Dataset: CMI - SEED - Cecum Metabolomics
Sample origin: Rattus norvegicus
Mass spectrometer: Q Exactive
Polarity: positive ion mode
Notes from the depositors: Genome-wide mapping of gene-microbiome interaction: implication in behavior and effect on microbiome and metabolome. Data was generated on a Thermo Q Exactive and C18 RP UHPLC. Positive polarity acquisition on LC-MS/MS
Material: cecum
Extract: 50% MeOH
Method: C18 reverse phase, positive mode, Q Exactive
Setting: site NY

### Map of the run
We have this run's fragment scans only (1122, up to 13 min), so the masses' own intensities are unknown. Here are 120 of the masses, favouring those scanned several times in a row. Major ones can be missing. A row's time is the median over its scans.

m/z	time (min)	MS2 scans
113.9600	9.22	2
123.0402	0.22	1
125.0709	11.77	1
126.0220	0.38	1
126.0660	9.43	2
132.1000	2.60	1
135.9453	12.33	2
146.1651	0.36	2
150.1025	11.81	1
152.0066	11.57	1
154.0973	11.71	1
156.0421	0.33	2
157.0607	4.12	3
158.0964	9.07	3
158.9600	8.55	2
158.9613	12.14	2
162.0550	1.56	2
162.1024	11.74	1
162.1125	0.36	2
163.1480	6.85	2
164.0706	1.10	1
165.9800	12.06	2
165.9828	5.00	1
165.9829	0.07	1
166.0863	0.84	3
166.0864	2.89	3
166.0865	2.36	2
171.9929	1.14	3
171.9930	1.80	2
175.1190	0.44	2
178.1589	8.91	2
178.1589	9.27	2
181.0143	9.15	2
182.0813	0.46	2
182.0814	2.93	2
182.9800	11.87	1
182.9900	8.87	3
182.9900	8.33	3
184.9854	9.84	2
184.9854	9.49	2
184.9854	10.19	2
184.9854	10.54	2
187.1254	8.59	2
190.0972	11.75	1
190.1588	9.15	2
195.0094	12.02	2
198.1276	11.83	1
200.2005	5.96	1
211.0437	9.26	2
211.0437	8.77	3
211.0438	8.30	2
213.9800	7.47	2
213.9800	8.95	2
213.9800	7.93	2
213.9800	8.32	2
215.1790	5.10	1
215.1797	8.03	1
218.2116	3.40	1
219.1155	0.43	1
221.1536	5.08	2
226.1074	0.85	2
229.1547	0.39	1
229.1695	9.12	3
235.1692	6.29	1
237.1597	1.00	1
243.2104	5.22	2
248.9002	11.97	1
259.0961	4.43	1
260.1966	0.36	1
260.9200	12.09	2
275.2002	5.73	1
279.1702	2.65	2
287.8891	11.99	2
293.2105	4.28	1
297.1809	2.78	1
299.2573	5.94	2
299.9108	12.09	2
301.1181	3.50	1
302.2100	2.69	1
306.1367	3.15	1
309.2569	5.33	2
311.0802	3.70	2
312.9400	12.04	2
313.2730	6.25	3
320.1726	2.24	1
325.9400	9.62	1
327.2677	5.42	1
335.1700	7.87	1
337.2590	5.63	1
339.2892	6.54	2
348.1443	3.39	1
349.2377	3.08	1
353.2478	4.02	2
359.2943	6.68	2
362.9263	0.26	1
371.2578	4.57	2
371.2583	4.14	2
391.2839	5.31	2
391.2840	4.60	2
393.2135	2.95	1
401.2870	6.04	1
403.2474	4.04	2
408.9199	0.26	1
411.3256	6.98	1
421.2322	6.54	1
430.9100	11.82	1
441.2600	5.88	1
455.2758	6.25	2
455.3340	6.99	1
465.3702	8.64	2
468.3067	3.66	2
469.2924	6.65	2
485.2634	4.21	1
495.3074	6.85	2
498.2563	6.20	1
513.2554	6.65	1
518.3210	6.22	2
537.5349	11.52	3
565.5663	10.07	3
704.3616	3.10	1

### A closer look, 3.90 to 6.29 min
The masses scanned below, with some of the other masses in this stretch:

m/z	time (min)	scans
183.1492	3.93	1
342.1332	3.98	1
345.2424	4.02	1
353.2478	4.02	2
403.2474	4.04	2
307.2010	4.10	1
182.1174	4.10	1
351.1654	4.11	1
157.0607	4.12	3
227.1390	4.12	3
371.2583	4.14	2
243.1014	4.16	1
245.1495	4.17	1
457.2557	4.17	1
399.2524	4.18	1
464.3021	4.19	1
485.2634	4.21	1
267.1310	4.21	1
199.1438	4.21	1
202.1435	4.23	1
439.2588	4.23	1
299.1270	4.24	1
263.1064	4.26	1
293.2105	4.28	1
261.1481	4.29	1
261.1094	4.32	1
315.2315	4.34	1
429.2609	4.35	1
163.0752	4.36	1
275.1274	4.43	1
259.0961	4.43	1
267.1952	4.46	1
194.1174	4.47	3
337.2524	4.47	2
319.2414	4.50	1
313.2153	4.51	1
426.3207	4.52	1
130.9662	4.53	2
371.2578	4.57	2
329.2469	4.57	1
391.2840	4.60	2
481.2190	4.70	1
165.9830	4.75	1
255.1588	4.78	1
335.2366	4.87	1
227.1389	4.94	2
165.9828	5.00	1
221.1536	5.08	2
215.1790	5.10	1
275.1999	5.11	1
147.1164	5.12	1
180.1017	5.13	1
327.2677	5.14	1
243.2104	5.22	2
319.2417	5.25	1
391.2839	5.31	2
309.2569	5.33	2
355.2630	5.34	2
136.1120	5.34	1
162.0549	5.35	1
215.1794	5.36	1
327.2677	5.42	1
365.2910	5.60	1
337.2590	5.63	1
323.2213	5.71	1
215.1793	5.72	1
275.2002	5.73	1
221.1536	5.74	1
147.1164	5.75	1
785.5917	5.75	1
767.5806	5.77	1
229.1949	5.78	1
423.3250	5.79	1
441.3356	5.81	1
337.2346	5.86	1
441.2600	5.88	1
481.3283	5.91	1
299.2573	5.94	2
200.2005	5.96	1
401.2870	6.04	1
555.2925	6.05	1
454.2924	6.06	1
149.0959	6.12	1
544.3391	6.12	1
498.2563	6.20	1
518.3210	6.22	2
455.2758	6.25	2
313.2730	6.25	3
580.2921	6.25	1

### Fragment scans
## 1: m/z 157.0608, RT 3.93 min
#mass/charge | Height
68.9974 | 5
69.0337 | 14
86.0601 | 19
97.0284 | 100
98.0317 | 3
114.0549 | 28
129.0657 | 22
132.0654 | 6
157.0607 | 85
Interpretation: Fragments: 114.0549 C5H8NO2+, 97.0284 C5H5O2+. Composition C6H9N2O3+; not identified further. Estimated probability 1.00. Class: Diazines. Possibly formed in the source.

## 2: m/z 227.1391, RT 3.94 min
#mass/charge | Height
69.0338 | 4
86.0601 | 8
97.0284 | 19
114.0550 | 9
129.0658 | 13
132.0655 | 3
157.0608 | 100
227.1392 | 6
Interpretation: [M+H]+ of C11H18N2O3; best candidate, uncertain: pentobarbital, CCCC(C)C1(CC)C(=O)NC(=O)NC1=O. Estimated probability 0.57. Class: Azolidines.
Possible structures for C11H18N2O3 [M+H]+ (probability): pentobarbital, CCCC(C)C1(CC)C(=O)NC(=O)NC1=O: 57%; 5-ethyl-5-pentan-3-yl-1,3-diazinane-2,4,6-trione, CCC(CC)C1(CC)C(=O)NC(=O)NC1=O: 6%; Amobarbital, CCC1(CCC(C)C)C(=O)N=C(O)NC1=O: 6%; 5-ethyl-1-pentan-2-yl-1,3-diazinane-2,4,6-trione, CCCC(C)N1C(=O)NC(=O)C(CC)C1=O: 5%; not listed: 26%

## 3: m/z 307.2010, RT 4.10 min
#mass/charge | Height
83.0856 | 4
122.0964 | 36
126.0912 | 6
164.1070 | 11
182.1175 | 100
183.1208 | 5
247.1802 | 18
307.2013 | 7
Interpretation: Peaks explained: 182.1175 C10H16NO2+, 122.0964 C8H12N+. Ion formula probably C17H27N2O3+. Estimated probability 0.51.

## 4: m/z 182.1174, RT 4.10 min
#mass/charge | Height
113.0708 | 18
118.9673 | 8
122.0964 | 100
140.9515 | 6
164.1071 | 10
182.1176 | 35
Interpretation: Assigned ions: 164.1071 C10H14NO+, 122.0964 C8H12N+. Ion C10H16NO2+, likely [M+H]+ of C10H15NO2; structure open. Estimated probability 0.97.

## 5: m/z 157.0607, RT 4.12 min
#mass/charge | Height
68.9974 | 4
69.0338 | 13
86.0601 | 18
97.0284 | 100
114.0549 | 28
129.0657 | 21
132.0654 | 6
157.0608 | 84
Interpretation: Fragment formulas: 114.0549 C5H8NO2+, 97.0284 C5H5O2+. Composition C6H9N2O3+; not identified further. Estimated probability 1.00. Class: Diazines. Possibly formed in the source.

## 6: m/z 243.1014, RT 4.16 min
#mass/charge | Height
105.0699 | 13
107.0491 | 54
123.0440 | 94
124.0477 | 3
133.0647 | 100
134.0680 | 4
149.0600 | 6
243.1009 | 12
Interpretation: Fragments: 149.0600 C9H9O2+, 133.0647 C9H9O+, 123.0440 C7H7O2+, 107.0491 C7H7O+, 105.0699 C8H9+. [M+H]+ of Equol (C15H14O3); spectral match. Oc1ccc(C2COc3cc(O)ccc3C2)cc1 Stereochemistry is not determined. Belongs to Isoflavonoids.

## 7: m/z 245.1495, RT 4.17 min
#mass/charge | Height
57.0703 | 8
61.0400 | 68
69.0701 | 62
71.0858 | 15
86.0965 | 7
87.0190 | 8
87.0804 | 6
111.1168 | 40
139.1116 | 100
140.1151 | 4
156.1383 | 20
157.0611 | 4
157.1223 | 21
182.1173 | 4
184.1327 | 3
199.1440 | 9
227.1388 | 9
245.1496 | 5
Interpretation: Assigned ions: 139.1116 C9H15O+, 111.1168 C8H15+, 69.0701 C5H9+. [M+H]+ of C11H20N2O4; best candidate, uncertain: 2-(carbamoylcarbamoyl)-2-ethyl-3-methylhexanoic acid, CCCC(C)C(CC)(C(=O)O)C(=O)NC(N)=O. Estimated probability 0.67. Class: Carboxylic acids and derivatives.
Possible structures for C11H20N2O4 [M+H]+ (probability): 2-(carbamoylcarbamoyl)-2-ethyl-3-methylhexanoic acid, CCCC(C)C(CC)(C(=O)O)C(=O)NC(N)=O: 67%; not listed: 33%

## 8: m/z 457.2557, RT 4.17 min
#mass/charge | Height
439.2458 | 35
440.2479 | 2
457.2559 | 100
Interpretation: Composition C25H38NaO6+; not identified further. Estimated probability 0.93.

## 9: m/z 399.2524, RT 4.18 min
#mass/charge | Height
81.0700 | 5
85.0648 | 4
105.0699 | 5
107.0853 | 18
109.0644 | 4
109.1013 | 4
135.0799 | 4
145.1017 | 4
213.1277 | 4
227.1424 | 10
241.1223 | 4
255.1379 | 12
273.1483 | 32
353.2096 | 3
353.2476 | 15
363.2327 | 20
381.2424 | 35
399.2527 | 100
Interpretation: Assigned ions: 381.2424 C25H33O3+, 363.2327 C25H31O2+, 273.1483 C17H21O3+, 107.0853 C8H11+. Composition C25H35O4+; not identified further. Estimated probability 1.00.

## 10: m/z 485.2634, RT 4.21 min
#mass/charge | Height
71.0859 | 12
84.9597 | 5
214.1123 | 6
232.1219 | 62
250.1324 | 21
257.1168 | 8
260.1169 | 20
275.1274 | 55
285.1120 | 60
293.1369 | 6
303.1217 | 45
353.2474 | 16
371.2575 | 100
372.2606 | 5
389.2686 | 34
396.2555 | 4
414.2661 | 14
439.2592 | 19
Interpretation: Precursor loses CH2O2 to 439.2592. Small ions: 71.0859 C5H11+. No formula scored well. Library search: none.

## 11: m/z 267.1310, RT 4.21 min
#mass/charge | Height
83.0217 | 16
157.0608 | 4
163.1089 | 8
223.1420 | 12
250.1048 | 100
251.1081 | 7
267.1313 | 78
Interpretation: Elutes with scan 7, and together they fit one molecule, C11H20N2O4, as [M+H]+ there and [M+Na]+ here. The ion is then C11H20N2NaO4+.
Possible structures for C11H20N2O4 [M+Na]+ (probability): 2-(carbamoylcarbamoyl)-2-ethyl-3-methylhexanoic acid, CCCC(C)C(CC)(C(=O)O)C(=O)NC(N)=O: 25%; not listed: 75%

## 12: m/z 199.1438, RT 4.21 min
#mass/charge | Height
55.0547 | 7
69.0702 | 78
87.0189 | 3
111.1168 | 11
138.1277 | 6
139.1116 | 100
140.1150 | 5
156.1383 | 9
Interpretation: Peaks explained: 156.1383 C9H18NO+, 139.1116 C9H15O+, 111.1168 C8H15+, 69.0702 C5H9+. Composition C10H19N2O2+; not identified further. Estimated probability 1.00.

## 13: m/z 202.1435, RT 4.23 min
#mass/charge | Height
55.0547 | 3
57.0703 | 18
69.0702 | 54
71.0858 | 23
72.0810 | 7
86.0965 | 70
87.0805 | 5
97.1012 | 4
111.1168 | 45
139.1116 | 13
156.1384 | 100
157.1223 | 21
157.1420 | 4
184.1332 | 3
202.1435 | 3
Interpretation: Fragments: 157.1223 C9H17O2+, 156.1384 C9H18NO+, 111.1168 C8H15+, 86.0965 C5H12N+, 71.0858 C5H11+, 69.0702 C5H9+. Ion C10H20NO3+, likely [M+H]+ of C10H19NO3; structure open. Estimated probability 0.99.

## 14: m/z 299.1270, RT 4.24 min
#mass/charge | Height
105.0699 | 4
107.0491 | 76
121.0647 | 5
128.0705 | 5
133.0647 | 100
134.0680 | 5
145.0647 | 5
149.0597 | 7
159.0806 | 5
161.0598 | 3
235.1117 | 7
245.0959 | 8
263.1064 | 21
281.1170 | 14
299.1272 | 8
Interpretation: The precursor loses H2O (water) to 281.1170, H4O2 (two waters) to 263.1064. Level 2: Enterolactone | C18H18O4 | [M+H]+ | O=C1OCC(Cc2cccc(O)c2)C1Cc1cccc(O)c1. Belongs to Lignans, neolignans and related compounds / Furanoid lignans.

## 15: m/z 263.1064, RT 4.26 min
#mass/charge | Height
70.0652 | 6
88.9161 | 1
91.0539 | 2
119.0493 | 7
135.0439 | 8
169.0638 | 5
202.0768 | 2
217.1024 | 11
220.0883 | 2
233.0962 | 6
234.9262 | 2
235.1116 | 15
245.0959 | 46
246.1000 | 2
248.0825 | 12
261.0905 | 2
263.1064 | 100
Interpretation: Appears at about the same time as scan 14, and the two masses fit one molecule, C18H18O4, as [M+H]+ there and [M+H-2H2O]+ here. Going by this scan only: Precursor loses H2O to 245.0959, CO to 235.1116, CH2O to 233.0962. Small ions: 70.0652 C4H8N+. Ranked ion formulas (unconfirmed): C10H19N2O4S+, score 0.28. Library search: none.

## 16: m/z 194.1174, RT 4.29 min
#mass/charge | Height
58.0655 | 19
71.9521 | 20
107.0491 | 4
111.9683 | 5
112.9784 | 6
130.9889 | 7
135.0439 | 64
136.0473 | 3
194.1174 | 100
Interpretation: Precursor loses C3H9N to 135.0439. Peaks explained: 135.0439 C8H7O2+, 58.0655 C3H8N+. Ion C11H16NO2+, likely [M]+ of C11H16NO2; structure open. Estimated probability 0.81.
Possible structures for C11H16NO2 [M]+ (probability): (4-carboxyphenyl)methyl-trimethylazanium, C[N+](C)(C)Cc1ccc(C(=O)O)cc1: 48%; (3-carboxyphenyl)methyl-trimethylazanium, C[N+](C)(C)Cc1cccc(C(=O)O)c1: 3%; not listed: 49%

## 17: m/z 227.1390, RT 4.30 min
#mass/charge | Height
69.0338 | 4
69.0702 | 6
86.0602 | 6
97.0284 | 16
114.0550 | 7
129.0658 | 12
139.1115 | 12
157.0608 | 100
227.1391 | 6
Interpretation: Fragments: 157.0608 C6H9N2O3+, 139.1115 C9H15O+, 129.0658 C5H9N2O2+, 97.0284 C5H5O2+. Likely pentobarbital, CCCC(C)C1(CC)C(=O)NC(=O)NC1=O (C11H18N2O3, [M+H]+). Estimated probability 0.83. Class: Diazines.
Possible structures for C11H18N2O3 [M+H]+ (probability): pentobarbital, CCCC(C)C1(CC)C(=O)NC(=O)NC1=O: 83%; 5-ethyl-5-pentan-3-yl-1,3-diazinane-2,4,6-trione, CCC(CC)C1(CC)C(=O)NC(=O)NC1=O: 4%; Amobarbital, CCC1(CCC(C)C)C(=O)N=C(O)NC1=O: 3%; not listed: 10%

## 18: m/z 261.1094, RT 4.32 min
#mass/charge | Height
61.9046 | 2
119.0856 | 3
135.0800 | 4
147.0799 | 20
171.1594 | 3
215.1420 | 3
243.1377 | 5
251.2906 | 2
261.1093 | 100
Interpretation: Ion C13H18NaO4+, likely [M+Na]+ of C13H18O4; structure open. Estimated probability 0.74.

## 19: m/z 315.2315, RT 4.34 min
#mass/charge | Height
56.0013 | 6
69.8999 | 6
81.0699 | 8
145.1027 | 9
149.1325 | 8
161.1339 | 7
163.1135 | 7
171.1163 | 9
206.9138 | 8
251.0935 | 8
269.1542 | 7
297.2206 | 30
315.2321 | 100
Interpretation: Precursor loses H2O to 297.2206. Assigned product ions: 297.2206 C21H29O+, 171.1163 C13H15+, 149.1325 C11H17+. Ion C21H31O2+, likely [M+H]+ of C21H30O2; structure open.

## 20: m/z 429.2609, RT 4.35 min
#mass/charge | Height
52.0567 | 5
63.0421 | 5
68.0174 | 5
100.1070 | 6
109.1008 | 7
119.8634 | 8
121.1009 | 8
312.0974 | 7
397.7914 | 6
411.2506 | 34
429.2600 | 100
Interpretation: Precursor loses H2O to 411.2506. Assigned ions: 411.2506 C24H36NaO4+, 121.1009 C9H13+, 109.1008 C8H13+. Ion formula probably C24H38NaO5+. Estimated probability 0.72.

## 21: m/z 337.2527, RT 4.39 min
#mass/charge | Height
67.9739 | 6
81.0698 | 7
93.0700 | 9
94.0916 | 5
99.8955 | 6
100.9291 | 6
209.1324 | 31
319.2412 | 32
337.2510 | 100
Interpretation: Fragments: 319.2412 C24H31+, 209.1324 C16H17+, 93.0700 C7H9+, 81.0698 C6H9+. Ion formula probably C24H33O+. Estimated probability 0.69.

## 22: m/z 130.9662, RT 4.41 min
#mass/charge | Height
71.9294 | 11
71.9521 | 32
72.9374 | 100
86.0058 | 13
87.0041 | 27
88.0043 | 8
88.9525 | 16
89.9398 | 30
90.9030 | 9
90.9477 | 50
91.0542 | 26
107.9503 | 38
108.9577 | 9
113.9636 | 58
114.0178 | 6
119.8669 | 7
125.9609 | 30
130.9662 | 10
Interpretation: Likely inorganic or metal-containing ion. Estimated probability 0.80.

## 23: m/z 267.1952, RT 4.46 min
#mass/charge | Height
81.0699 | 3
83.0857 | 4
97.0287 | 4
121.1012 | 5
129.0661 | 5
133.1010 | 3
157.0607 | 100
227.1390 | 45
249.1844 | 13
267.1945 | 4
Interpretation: Precursor loses H2O to 249.1844. Assigned ions: 249.1844 C16H25O2+, 121.1012 C9H13+, 97.0287 C5H5O2+. Ion formula probably C16H27O3+. Much of the strong signal is not assigned to this ion.

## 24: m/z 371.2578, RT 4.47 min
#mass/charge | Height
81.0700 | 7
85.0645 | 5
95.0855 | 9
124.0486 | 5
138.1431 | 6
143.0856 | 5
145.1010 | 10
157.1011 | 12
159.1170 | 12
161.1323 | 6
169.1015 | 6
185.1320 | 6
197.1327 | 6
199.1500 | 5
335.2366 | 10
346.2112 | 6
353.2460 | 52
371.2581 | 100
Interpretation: Fragments: 353.2460 C24H33O2+, 157.1011 C12H13+. Composition C24H35O3+; not identified further. Estimated probability 1.00. Class: Steroids and steroid derivatives.

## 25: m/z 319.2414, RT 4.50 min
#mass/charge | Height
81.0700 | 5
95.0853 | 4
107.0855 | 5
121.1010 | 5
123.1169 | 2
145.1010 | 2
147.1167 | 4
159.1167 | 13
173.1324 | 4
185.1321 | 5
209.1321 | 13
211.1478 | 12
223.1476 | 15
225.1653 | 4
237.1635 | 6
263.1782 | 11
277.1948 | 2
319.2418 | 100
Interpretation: Precursor loses C3H6 to 277.1948, C4H8 to 263.1782. Fragments: 237.1635 C18H21+, 223.1476 C17H19+, 211.1478 C16H19+, 209.1321 C16H17+, 159.1167 C12H15+, 107.0855 C8H11+. Ion formula probably C24H31+. Estimated probability 0.72.

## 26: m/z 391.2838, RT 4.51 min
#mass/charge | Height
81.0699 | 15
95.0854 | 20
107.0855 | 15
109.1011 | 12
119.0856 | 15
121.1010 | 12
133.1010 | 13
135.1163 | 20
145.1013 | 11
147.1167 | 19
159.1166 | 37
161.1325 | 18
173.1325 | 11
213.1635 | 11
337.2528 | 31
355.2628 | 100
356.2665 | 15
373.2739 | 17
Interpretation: Fragments: 355.2628 C24H35O2+, 159.1166 C12H15+. Ion C24H39O4+, likely [M+H]+ of C24H38O4; structure open. Estimated probability 0.80. Class: Steroids and steroid derivatives.
Possible structures for C24H38O4 [M+H]+ (probability): CC(CCC(=O)O)C1CCC2C3CC(=O)C4CC(O)CCC4(C)C3CCC12C: 9%; 3beta,7beta-Dihydroxychol-5-en-24-oic Acid, CC(CCC(=O)O)C1CCC2C3C(O)C=C4CC(O)CCC4(C)C3CCC12C: 5%; not listed: 86%

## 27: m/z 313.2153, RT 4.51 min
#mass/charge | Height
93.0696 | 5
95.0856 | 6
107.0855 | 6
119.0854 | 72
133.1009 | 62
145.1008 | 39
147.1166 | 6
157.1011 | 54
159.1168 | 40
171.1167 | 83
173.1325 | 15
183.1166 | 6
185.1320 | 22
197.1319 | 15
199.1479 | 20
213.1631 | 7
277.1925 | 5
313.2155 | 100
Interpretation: Fragments: 171.1167 C13H15+, 159.1168 C12H15+, 157.1011 C12H13+, 145.1008 C11H13+, 133.1009 C10H13+, 119.0854 C9H11+. Ion formula probably C21H29O2+. Estimated probability 0.81.

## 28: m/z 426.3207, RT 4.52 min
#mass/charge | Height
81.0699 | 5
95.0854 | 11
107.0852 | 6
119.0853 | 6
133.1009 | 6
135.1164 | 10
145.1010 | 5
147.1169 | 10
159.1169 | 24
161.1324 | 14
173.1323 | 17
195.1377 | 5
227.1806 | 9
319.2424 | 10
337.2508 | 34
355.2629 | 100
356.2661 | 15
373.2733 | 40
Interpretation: Assigned ions: 373.2733 C24H37O3+, 355.2629 C24H35O2+, 159.1169 C12H15+. Likely Muricholic acid, CC(CCC(=O)O)C1CCC2C3C(O)C(O)C4CC(O)CCC4(C)C3CCC12C (C24H40O5, [M+NH4]+). Estimated probability 0.73. Class: Steroids and steroid derivatives.
Possible structures for C24H40O5 [M+NH4]+ (probability): Muricholic acid, CC(CCC(=O)O)C1CCC2C3C(O)C(O)C4CC(O)CCC4(C)C3CCC12C: 73%; CC(CCC(=O)O)C1CCC2C3C(O)CC4CC(O)CCC4(C)C3C(O)CC12C: 5%; not listed: 22%

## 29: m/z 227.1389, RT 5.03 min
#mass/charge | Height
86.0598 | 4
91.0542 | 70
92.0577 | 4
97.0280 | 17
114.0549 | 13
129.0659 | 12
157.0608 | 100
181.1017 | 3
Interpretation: Assigned product ions: 157.0608 C6H9N2O3+, 114.0549 C5H8NO2+, 97.0280 C5H5O2+, 91.0542 C7H7+. Ion C11H19N2O3+, likely [M+H]+ of C11H18N2O3; structure open. Estimated probability 0.97. Class: Azolidines.

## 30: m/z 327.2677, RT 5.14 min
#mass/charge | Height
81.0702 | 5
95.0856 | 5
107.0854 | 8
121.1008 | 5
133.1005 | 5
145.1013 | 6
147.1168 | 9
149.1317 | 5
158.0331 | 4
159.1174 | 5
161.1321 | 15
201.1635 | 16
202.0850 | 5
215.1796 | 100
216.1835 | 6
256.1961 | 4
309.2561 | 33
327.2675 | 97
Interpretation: Assigned product ions: 215.1796 C16H23+, 201.1635 C15H21+, 161.1321 C12H17+, 147.1168 C11H15+, 145.1013 C11H13+, 107.0854 C8H11+. Composition C23H35O+; not identified further. Estimated probability 0.98. Class: Steroids and steroid derivatives.
Possible structures (probability): C=C1C=CCC23CCC4C(CCC5CC(O)CCC54C)C2CCC13 as [M+H]+: 17%; C#CC(C)C1CCC2C3CC=C4CC(O)CCC4(C)C3CCC12C as [M+H]+: 9%; CC1CC(O)CC2CCC3=C4CCC5CCCCC5C4=CCC3C12 as [M+H]+: 5%; C=C=CC(O)C1CCC2C3CCC4CC(O)CCC4(C)C3CCC12C as [M+H-H2O]+: 4%; not listed: 65%

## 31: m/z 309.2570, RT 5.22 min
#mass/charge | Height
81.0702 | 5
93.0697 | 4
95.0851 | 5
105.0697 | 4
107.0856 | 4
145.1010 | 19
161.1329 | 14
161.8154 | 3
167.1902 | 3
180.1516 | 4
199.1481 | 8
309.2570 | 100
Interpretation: Peaks explained: 199.1481 C15H19+, 161.1329 C12H17+, 145.1010 C11H13+. Ion formula probably C23H33+. Estimated probability 0.82.

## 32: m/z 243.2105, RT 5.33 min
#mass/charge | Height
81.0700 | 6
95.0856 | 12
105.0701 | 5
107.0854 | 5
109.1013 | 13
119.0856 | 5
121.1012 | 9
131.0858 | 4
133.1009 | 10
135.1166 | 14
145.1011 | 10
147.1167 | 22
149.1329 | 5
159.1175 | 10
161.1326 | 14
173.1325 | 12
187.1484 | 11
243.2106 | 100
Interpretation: Fragment formulas: 173.1325 C13H17+, 161.1326 C12H17+, 147.1167 C11H15+, 135.1166 C10H15+, 109.1013 C8H13+, 95.0856 C7H11+. Composition C18H27+; not identified further. Estimated probability 1.00.

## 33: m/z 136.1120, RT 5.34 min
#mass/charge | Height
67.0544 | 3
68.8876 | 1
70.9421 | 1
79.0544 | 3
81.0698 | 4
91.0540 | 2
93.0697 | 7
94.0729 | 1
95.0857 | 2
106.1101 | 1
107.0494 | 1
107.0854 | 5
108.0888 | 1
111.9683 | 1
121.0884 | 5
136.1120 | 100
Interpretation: Fragment formulas: 107.0854 C8H11+, 93.0697 C7H9+. Composition C9H14N+; not identified further. Estimated probability 1.00.

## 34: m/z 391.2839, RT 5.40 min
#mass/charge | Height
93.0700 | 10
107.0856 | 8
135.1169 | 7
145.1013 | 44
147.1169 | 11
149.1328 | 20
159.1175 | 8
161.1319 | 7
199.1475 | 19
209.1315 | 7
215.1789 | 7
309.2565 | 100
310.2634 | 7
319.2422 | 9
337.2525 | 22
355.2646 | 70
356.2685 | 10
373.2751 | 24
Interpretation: Neutral losses: H4O2 (two waters) to 355.2646. [M+H]+ of C24H38O4. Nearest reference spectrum 12-Ketolithocholic acid, C1C(O)CCC2(C)C1CCC1C2CC(=O)C2(C)C(C(C)CCC(=O)O)CCC12; the fit is partial, so an isomer is as likely. Compound class: Lipids and lipid-like molecules / Steroids and steroid derivatives.

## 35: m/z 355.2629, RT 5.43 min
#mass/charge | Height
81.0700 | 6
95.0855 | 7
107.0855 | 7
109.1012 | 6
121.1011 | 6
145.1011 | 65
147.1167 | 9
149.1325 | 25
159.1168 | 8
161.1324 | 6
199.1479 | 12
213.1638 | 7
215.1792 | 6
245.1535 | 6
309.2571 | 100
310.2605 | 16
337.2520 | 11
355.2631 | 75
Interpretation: Elutes with scan 34, and the two masses fit one molecule, C24H38O4, as [M+H]+ there and [M+H-2H2O]+ here. So this ion is probably C24H35O2+.

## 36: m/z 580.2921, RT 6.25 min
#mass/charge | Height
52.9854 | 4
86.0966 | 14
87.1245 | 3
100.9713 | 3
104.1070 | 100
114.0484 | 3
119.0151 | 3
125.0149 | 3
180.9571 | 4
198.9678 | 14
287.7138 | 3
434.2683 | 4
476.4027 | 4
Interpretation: Small ions: 104.1070 C5H14NO+, 86.0966 C5H12N+. Possible markers: 104.1070 (choline). No formula scored well. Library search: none.

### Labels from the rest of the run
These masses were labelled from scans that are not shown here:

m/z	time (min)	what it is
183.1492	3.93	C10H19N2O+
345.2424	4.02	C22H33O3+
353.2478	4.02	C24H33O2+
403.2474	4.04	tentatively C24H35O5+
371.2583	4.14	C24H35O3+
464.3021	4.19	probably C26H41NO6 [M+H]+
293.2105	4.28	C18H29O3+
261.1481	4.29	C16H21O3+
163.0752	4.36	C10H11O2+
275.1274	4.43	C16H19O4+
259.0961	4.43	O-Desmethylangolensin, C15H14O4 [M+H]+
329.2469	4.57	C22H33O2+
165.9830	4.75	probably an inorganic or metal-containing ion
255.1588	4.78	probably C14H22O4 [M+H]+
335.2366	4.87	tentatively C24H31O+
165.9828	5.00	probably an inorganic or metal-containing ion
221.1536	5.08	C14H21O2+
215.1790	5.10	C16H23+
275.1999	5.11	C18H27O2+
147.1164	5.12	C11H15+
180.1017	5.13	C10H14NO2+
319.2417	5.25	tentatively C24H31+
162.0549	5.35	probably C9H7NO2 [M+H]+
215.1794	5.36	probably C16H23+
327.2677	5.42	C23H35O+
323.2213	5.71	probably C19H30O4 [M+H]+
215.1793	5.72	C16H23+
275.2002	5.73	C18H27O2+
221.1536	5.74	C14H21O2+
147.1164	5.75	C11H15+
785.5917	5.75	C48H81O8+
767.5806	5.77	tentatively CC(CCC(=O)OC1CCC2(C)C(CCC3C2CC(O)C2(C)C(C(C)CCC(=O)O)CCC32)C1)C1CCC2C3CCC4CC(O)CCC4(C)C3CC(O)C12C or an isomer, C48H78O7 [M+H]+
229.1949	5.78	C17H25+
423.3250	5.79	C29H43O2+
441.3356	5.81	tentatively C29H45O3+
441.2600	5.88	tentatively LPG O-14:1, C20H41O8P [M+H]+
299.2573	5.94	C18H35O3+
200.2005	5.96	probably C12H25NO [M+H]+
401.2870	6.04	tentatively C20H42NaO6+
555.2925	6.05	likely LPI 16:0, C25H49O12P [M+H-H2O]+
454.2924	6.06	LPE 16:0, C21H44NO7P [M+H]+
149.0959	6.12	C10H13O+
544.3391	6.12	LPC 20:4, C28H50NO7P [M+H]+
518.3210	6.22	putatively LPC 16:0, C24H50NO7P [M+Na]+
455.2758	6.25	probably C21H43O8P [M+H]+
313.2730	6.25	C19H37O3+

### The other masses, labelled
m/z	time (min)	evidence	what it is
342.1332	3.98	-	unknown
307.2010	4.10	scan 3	tentatively C17H27N2O3+
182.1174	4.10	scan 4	probably C10H15NO2 [M+H]+
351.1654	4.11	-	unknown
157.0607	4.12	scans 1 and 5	C6H9N2O3+
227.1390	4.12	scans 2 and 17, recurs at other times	likely pentobarbital, C11H18N2O3 [M+H]+ (perhaps background, or a peak's tail)
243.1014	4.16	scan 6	putatively Equol, C15H14O3 [M+H]+
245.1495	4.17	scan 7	tentatively 2-(carbamoylcarbamoyl)-2-ethyl-3-methylhexanoic acid, C11H20N2O4 [M+H]+
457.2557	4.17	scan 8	C25H38NaO6+
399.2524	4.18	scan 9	C25H35O4+
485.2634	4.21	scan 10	unknown
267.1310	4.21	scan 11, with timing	probably [M+Na]+ of the molecule that gives 245.1495 (C11H20N2O4)
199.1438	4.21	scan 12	C10H19N2O2+
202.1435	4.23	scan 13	probably C10H19NO3 [M+H]+
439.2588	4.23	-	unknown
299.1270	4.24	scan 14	putatively Enterolactone, C18H18O4 [M+H]+
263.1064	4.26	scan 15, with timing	probably [M+H-2H2O]+ of the molecule that gives 299.1270 (putatively Enterolactone)
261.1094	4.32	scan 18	probably C13H18O4 [M+Na]+
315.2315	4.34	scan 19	probably C21H30O2 [M+H]+
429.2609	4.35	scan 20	tentatively C24H38NaO5+
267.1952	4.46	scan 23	tentatively C16H27O3+ (the spectrum may be mixed)
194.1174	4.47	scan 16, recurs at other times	probably C11H16NO2 [M]+ (perhaps background, or a peak's tail)
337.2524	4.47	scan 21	tentatively C24H33O+
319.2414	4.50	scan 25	tentatively C24H31+
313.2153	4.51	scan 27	tentatively C21H29O2+
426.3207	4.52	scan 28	likely Muricholic acid, C24H40O5 [M+NH4]+
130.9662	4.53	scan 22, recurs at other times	probably an inorganic or metal-containing ion (perhaps background, or a peak's tail)
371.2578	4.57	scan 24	C24H35O3+
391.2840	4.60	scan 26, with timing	probably [M+H-H2O]+ of the molecule that gives 426.3207 (likely Muricholic acid)
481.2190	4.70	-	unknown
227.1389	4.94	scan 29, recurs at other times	probably C11H18N2O3 [M+H]+ (perhaps background, or a peak's tail)
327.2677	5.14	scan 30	C23H35O+
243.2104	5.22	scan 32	C18H27+
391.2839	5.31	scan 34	tentatively 12-Ketolithocholic acid or an isomer, C24H38O4 [M+H]+
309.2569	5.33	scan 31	tentatively C23H33+
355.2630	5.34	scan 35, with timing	probably [M+H-2H2O]+ of the molecule that gives 391.2839 (tentatively 12-Ketolithocholic acid or an isomer)
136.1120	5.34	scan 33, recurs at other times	C9H14N+ (perhaps background, or a peak's tail)
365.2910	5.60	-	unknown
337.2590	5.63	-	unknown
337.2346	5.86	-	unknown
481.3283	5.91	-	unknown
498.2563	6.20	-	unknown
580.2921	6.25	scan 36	unknown

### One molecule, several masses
- At 4.17 min, 2 masses probably come from one molecule, tentatively 2-(carbamoylcarbamoyl)-2-ethyl-3-methylhexanoic acid (C11H20N2O4): 245.1495 [M+H]+ and 267.1310 [M+Na]+.
- At 4.24 min, 2 masses probably come from one molecule, putatively Enterolactone (C18H18O4): 299.1270 [M+H]+ and 263.1064 [M+H-2H2O]+.
- At 4.52 min, 2 masses probably come from one molecule, likely Muricholic acid (C24H40O5): 426.3207 [M+NH4]+ and 391.2840 [M+H-H2O]+.
- At 5.31 min, 2 masses probably come from one molecule, tentatively 12-Ketolithocholic acid or an isomer (C24H38O4): 391.2839 [M+H]+ and 355.2630 [M+H-2H2O]+.